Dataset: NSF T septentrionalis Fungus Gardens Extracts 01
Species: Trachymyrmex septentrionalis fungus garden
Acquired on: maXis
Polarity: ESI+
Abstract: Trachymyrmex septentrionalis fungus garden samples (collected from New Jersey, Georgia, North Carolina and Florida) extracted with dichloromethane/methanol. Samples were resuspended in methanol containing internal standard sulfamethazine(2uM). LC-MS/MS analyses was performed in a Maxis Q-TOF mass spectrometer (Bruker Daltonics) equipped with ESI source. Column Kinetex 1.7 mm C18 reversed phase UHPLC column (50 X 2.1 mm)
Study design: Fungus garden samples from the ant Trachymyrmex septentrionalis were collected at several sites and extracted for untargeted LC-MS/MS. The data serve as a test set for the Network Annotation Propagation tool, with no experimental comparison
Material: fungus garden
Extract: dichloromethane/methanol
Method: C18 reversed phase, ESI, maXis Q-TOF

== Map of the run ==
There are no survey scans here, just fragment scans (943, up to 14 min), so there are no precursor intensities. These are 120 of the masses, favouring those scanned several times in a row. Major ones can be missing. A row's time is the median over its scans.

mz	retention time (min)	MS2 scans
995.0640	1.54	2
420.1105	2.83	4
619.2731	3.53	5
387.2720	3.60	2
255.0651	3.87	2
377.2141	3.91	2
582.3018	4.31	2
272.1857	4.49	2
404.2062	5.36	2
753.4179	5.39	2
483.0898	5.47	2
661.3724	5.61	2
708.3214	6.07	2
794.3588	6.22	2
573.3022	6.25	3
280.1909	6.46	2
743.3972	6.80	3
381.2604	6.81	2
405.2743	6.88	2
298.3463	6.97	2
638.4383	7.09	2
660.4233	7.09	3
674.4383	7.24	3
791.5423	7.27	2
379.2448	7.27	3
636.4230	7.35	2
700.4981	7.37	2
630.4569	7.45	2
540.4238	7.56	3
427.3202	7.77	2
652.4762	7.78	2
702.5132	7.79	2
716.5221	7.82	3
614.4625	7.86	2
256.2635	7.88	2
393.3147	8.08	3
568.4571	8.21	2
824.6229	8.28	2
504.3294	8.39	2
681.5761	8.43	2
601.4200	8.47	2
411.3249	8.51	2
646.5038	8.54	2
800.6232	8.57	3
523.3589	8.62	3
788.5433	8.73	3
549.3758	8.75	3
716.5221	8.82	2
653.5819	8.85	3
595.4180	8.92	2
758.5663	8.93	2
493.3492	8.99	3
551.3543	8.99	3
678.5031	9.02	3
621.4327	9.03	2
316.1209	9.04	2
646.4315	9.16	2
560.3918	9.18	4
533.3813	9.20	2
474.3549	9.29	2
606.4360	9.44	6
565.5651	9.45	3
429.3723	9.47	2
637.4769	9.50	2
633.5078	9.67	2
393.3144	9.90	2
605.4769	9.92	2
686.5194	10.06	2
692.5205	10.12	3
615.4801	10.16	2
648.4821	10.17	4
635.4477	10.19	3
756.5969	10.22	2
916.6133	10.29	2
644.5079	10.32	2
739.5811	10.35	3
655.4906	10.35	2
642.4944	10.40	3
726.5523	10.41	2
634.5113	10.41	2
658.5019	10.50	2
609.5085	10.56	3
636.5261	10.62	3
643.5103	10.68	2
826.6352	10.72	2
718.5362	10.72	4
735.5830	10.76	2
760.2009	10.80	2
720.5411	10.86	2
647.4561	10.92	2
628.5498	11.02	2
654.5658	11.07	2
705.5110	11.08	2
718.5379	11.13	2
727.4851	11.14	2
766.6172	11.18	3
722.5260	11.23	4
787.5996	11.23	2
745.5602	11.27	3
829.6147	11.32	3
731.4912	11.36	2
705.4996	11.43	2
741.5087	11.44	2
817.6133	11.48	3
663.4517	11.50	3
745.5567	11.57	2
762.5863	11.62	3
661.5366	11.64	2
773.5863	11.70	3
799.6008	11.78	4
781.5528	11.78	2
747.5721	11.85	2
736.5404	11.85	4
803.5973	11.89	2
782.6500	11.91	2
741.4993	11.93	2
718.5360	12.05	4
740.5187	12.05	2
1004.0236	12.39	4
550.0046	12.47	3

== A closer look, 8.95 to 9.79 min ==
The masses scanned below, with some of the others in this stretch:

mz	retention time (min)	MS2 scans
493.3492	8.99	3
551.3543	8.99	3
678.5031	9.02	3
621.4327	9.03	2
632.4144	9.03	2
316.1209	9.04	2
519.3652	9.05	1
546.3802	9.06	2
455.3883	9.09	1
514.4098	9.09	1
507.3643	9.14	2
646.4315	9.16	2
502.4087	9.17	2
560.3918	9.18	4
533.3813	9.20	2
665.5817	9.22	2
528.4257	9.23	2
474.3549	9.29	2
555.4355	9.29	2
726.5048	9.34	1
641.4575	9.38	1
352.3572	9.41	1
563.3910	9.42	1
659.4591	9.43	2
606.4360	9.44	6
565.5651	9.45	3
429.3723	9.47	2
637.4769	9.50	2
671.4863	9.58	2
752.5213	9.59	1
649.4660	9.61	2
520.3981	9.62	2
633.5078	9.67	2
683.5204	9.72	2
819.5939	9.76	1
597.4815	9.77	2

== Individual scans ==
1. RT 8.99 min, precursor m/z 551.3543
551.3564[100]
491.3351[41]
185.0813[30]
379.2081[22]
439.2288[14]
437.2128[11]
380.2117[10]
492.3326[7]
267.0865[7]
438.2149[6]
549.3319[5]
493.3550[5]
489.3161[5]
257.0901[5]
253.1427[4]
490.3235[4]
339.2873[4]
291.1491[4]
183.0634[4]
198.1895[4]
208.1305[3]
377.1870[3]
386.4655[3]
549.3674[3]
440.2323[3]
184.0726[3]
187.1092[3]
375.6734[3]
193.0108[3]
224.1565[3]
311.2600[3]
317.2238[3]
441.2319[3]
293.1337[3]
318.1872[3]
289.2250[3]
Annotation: Ion C29H52NaO8+, likely [M+Na]+ of C29H52O8; structure open. Estimated probability 0.93.
Peaks:
  551.3564 precursor
  489.3161 C27H46NaO6+
  439.2288 C21H36NaO8+
  437.2128 C21H34NaO8+
  379.2081 C19H32NaO6+
  339.2873 C19H40NaO3+
  267.0865 C13H15O6+
  253.1427 C14H21O4+
  193.0108 C7H6NaO5+
  187.1092 C11H16NaO+
  185.0813 C9H13O4+
  183.0634 C7H12NaO4+

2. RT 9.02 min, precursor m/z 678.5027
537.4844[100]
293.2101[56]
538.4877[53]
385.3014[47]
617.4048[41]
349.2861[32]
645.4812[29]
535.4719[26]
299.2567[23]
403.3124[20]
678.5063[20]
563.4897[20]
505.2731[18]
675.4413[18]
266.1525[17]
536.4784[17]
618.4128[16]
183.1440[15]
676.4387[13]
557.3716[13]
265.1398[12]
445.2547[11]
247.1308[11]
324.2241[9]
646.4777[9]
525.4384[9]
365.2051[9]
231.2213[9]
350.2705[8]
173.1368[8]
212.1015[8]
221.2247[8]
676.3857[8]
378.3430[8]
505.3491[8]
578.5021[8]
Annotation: PE 31:0, C36H72NO8P, [M+H]+; phosphatidylethanolamine by its class-specific fragments.
Peaks:
  678.5063 precursor
  646.4777 C35H69NO7P+
  536.4784 C30H67NO4P+
  535.4719 C34H63O4+
  349.2861 C19H42O3P+
  299.2567 C18H35O3+
  293.2101 C18H29O3+

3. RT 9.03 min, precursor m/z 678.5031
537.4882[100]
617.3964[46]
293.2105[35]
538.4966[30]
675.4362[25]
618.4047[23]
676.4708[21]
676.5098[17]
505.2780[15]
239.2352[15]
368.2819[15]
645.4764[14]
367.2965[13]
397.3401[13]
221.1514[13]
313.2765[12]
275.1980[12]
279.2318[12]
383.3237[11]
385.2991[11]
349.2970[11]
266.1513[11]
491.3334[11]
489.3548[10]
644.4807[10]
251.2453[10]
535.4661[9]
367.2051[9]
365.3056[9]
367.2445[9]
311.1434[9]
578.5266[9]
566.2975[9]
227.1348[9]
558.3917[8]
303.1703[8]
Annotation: [M+H]+ of PE 31:0, C36H72NO8P (rule-based lipid annotation).
Peaks:
  578.5266 C33H73NO4P+
  537.4882 C34H65O4+
  367.2965 C19H44O4P+
  365.3056 C23H41O3+
  349.2970 C22H39NO2+•
  313.2765 C22H35N+•
  303.1703 C15H28O4P+
  293.2105 C18H29O3+
  279.2318 C18H31O2+
  266.1513 C11H25NO4P+

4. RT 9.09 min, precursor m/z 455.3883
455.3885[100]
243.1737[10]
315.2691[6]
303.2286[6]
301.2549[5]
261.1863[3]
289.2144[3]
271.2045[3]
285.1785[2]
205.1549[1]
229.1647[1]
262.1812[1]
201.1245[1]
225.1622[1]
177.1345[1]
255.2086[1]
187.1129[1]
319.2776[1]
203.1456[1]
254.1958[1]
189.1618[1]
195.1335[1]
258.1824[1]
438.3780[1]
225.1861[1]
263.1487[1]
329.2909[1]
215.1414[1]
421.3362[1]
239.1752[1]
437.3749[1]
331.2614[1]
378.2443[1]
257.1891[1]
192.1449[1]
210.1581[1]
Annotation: Ion formula C31H51O2+; adduct and structure open.

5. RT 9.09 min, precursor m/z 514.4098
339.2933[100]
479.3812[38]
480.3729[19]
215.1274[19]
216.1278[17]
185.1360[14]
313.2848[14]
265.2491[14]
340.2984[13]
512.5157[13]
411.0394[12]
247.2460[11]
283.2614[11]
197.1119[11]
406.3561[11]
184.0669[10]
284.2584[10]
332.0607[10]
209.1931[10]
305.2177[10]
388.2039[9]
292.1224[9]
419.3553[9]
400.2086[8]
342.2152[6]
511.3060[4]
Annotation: Ion formula probably C29H56NO6+. Much of the strong signal is not assigned to this ion.

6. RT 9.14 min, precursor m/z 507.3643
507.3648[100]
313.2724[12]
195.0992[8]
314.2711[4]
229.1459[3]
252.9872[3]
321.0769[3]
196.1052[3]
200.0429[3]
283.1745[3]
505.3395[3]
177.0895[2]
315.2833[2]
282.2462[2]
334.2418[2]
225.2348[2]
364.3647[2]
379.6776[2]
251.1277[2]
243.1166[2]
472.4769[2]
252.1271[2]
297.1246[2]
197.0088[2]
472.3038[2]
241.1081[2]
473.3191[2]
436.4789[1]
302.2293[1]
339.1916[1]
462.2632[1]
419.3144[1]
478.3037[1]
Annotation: Ion formula probably C28H52NaO6+.

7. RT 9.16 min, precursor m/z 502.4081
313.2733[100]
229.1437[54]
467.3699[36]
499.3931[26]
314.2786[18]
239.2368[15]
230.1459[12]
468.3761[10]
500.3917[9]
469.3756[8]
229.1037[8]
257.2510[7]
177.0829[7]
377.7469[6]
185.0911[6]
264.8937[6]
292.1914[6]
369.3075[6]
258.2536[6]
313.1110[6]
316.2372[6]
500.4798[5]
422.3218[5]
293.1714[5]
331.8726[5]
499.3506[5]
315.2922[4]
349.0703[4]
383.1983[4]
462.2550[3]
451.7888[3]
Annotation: Ion formula probably C28H56NO6+.
Peaks:
  313.2733 C19H37O3+
  239.2368 C16H31O+
  229.1437 C12H21O4+

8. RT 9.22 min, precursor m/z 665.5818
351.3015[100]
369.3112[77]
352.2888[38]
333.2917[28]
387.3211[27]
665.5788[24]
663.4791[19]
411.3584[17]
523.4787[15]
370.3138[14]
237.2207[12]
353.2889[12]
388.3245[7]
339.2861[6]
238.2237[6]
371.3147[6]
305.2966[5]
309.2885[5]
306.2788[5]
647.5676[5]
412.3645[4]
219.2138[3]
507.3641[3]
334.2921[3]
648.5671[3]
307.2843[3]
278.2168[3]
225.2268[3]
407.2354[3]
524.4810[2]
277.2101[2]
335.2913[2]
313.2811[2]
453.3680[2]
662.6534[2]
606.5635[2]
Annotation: Ion C40H77N2O5+, likely [M+H]+ of C40H76N2O5; structure open. Estimated probability 0.95. Likely class: Carboxylic acids and derivatives.
Structure candidates for C40H76N2O5 [M+H]+, most likely first:
  CCCCCCCCCCCCCC(CC(=O)NC(CCCN)C(=O)O)OC(=O)CCCCCCCCCC1CC1CCCCCC, p=0.21
  CCCCCCCCCC=CCCCCCCCC(=O)OC(CCCCCCCC)CCCCCCC(=O)NC(CCCN)C(=O)O, p=0.18
  not listed, p=0.61
Peaks:
  665.5788 precursor
  411.3584 C24H47N2O3+
  387.3211 C21H43N2O4+
  369.3112 C21H41N2O3+
  351.3015 C21H39N2O2+
  309.2885 C19H37N2O+
  306.2788 C20H36NO+
  237.2207 C16H29O+

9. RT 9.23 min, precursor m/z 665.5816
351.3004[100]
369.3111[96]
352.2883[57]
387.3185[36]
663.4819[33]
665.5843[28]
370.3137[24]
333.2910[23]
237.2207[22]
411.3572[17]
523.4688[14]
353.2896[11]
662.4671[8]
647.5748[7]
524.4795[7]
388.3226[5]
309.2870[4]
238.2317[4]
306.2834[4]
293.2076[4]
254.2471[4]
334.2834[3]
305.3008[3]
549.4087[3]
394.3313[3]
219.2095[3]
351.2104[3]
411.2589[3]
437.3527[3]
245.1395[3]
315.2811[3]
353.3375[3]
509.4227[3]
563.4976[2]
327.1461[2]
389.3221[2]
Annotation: Ion C40H77N2O5+, likely [M+H]+ of C40H76N2O5; structure open. Estimated probability 0.95. Likely class: Carboxylic acids and derivatives.
Structure candidates for C40H76N2O5 [M+H]+, most likely first:
  CCCCCCCCCCCCCC(CC(=O)NC(CCCN)C(=O)O)OC(=O)CCCCCCCCCC1CC1CCCCCC, p=0.21
  CCCCCCCCCC=CCCCCCCCC(=O)OC(CCCCCCCC)CCCCCCC(=O)NC(CCCN)C(=O)O, p=0.18
  not listed, p=0.61
Peaks:
  665.5843 precursor
  411.3572 C24H47N2O3+
  369.3111 C21H41N2O3+
  352.2883 C24H36N2+•
  351.3004 C21H39N2O2+
  333.2910 C21H37N2O+
  237.2207 C16H29O+

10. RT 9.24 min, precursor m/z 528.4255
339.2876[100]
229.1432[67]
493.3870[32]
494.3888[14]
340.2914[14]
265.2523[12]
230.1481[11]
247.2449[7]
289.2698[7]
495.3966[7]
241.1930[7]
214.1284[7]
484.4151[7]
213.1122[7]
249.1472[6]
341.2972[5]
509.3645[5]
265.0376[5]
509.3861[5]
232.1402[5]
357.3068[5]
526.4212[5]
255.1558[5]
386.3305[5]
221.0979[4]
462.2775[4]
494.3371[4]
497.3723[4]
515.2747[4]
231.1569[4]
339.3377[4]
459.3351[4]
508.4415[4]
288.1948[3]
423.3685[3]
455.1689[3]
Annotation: Ion formula probably C30H58NO6+. Estimated probability 0.84.
Peaks:
  493.3870 C30H53O5+
  339.2876 C21H39O3+
  265.2523 C18H33O+
  249.1472 C15H21O3+
  229.1432 C12H21O4+
  213.1122 C11H17O4+

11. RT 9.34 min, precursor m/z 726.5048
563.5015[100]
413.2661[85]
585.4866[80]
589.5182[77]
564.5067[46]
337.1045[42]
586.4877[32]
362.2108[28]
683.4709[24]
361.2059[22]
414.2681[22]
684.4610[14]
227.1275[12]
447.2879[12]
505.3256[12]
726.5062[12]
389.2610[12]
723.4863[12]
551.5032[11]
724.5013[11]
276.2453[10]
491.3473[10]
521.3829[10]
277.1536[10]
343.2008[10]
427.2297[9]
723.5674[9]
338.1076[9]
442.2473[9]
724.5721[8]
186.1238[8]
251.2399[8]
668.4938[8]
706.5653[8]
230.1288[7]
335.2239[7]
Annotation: Level 3: PE 35:4 | C40H72NO8P | [M+H]+.
Peaks:
  684.4610 C37H67NO8P+
  589.5182 C38H69O4+
  585.4866 C38H65O4+
  563.5015 C36H67O4+
  551.5032 C35H67O4+
  491.3473 C26H52O6P+
  447.2879 C23H44O6P+
  413.2661 C19H42O7P+
  362.2108 C24H28NO2+
  337.1045 C13H22O8P+
  227.1275 C12H19O4+

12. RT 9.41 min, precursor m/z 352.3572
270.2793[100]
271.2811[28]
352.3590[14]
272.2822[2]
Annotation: Ion C23H46NO+, likely [M+H]+ of C23H45NO; structure open. Estimated probability 0.91.
Structure candidates for C23H45NO [M+H]+, most likely first:
  N-cyclohexylheptadecanamide, CCCCCCCCCCCCCCCCC(=O)NC1CCCCC1, p=0.25
  CCCCCCCCCCCCCCCC(=O)N(C)C1CCCCC1 (in silico), p=0.04
  not listed, p=0.71
Peaks:
  352.3590 precursor
  270.2793 C17H36NO+

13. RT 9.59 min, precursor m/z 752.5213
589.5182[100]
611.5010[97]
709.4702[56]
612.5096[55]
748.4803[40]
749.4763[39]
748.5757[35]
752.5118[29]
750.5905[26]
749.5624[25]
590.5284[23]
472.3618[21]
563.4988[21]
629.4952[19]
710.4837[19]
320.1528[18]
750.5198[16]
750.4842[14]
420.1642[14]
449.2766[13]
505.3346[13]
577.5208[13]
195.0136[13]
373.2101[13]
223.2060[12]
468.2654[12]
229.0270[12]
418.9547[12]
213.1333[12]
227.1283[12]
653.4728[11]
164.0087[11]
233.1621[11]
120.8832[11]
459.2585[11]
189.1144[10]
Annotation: Fragments are those of a phosphatidylethanolamine. Mass fits PE 37:5, C42H74NO8P, as [M+H]+.
Peaks:
  709.4702 C39H68NO8P+•
  612.5096 C36H71NO4P+
  589.5182 C38H69O4+
  320.1528 C18H25O3P+•
  227.1283 C12H19O4+
  223.2060 C15H27O+
  189.1144 C12H15NO+•

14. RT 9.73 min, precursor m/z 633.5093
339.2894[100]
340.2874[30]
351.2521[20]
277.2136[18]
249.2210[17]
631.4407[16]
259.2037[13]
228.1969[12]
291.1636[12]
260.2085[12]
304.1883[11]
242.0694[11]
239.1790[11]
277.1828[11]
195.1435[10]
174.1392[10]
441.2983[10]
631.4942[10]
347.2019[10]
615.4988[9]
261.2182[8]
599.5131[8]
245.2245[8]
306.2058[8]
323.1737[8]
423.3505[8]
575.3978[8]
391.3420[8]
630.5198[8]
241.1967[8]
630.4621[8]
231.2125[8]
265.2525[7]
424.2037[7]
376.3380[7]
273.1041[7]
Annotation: Ion formula C39H69O6+; adduct and structure open. Estimated probability 0.95.
Peaks:
  615.4988 C39H67O5+
  391.3420 C22H47O5+
  351.2521 C21H35O4+
  339.2894 C21H39O3+
  265.2525 C18H33O+
  249.2210 C17H29O+
  239.1790 C18H23+
  174.1392 C13H18+•

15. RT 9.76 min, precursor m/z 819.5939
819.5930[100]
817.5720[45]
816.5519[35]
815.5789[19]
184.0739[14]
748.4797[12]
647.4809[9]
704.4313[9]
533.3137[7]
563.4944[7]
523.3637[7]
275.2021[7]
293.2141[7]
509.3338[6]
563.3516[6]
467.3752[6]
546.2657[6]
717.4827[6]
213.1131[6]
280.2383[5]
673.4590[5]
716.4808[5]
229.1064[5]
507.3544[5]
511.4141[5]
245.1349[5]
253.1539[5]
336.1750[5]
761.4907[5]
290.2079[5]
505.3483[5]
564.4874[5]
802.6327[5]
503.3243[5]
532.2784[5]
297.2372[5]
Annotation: Ion formula probably C46H84NaO10+. Another ion of the same compound would help confirm this.

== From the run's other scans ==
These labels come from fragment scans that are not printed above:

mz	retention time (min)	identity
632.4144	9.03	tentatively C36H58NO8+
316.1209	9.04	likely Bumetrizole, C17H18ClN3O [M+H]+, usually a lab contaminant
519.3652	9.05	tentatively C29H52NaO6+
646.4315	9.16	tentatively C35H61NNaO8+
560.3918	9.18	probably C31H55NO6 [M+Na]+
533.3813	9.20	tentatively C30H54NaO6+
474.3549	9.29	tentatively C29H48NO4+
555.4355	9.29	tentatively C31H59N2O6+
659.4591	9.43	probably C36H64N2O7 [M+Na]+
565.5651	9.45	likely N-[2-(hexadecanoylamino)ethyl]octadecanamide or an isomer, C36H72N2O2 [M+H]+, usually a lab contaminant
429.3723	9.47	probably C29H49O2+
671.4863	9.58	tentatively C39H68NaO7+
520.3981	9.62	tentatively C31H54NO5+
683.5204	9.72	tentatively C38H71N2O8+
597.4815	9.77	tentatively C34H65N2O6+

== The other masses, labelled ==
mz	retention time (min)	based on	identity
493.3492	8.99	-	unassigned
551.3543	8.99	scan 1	probably C29H52O8 [M+Na]+
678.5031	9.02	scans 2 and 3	PE 31:0, C36H72NO8P [M+H]+
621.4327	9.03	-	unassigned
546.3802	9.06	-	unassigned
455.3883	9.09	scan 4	probably C31H51O2+
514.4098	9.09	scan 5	tentatively C29H56NO6+ (the spectrum may be mixed)
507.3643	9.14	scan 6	tentatively C28H52NaO6+
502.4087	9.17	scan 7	tentatively C28H56NO6+
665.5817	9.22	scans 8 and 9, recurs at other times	probably C40H76N2O5 [M+H]+ (perhaps background, or a peak's tail)
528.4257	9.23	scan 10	tentatively C30H58NO6+
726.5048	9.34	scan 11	PE 35:4, C40H72NO8P [M+H]+
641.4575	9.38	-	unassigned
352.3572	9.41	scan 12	probably C23H45NO [M+H]+
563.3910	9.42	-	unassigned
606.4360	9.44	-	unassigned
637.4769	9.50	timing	probably [M+H]+ of the molecule that gives 659.4591 (C36H64N2O7)
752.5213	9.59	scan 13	PE 37:5, C42H74NO8P [M+H]+
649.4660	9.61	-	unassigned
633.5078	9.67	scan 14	C39H69O6+
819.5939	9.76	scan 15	tentatively C46H84NaO10+

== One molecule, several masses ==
- At 9.43 min, 2 masses probably come from one molecule, C36H64N2O7: 659.4591 [M+Na]+ and 637.4769 [M+H]+.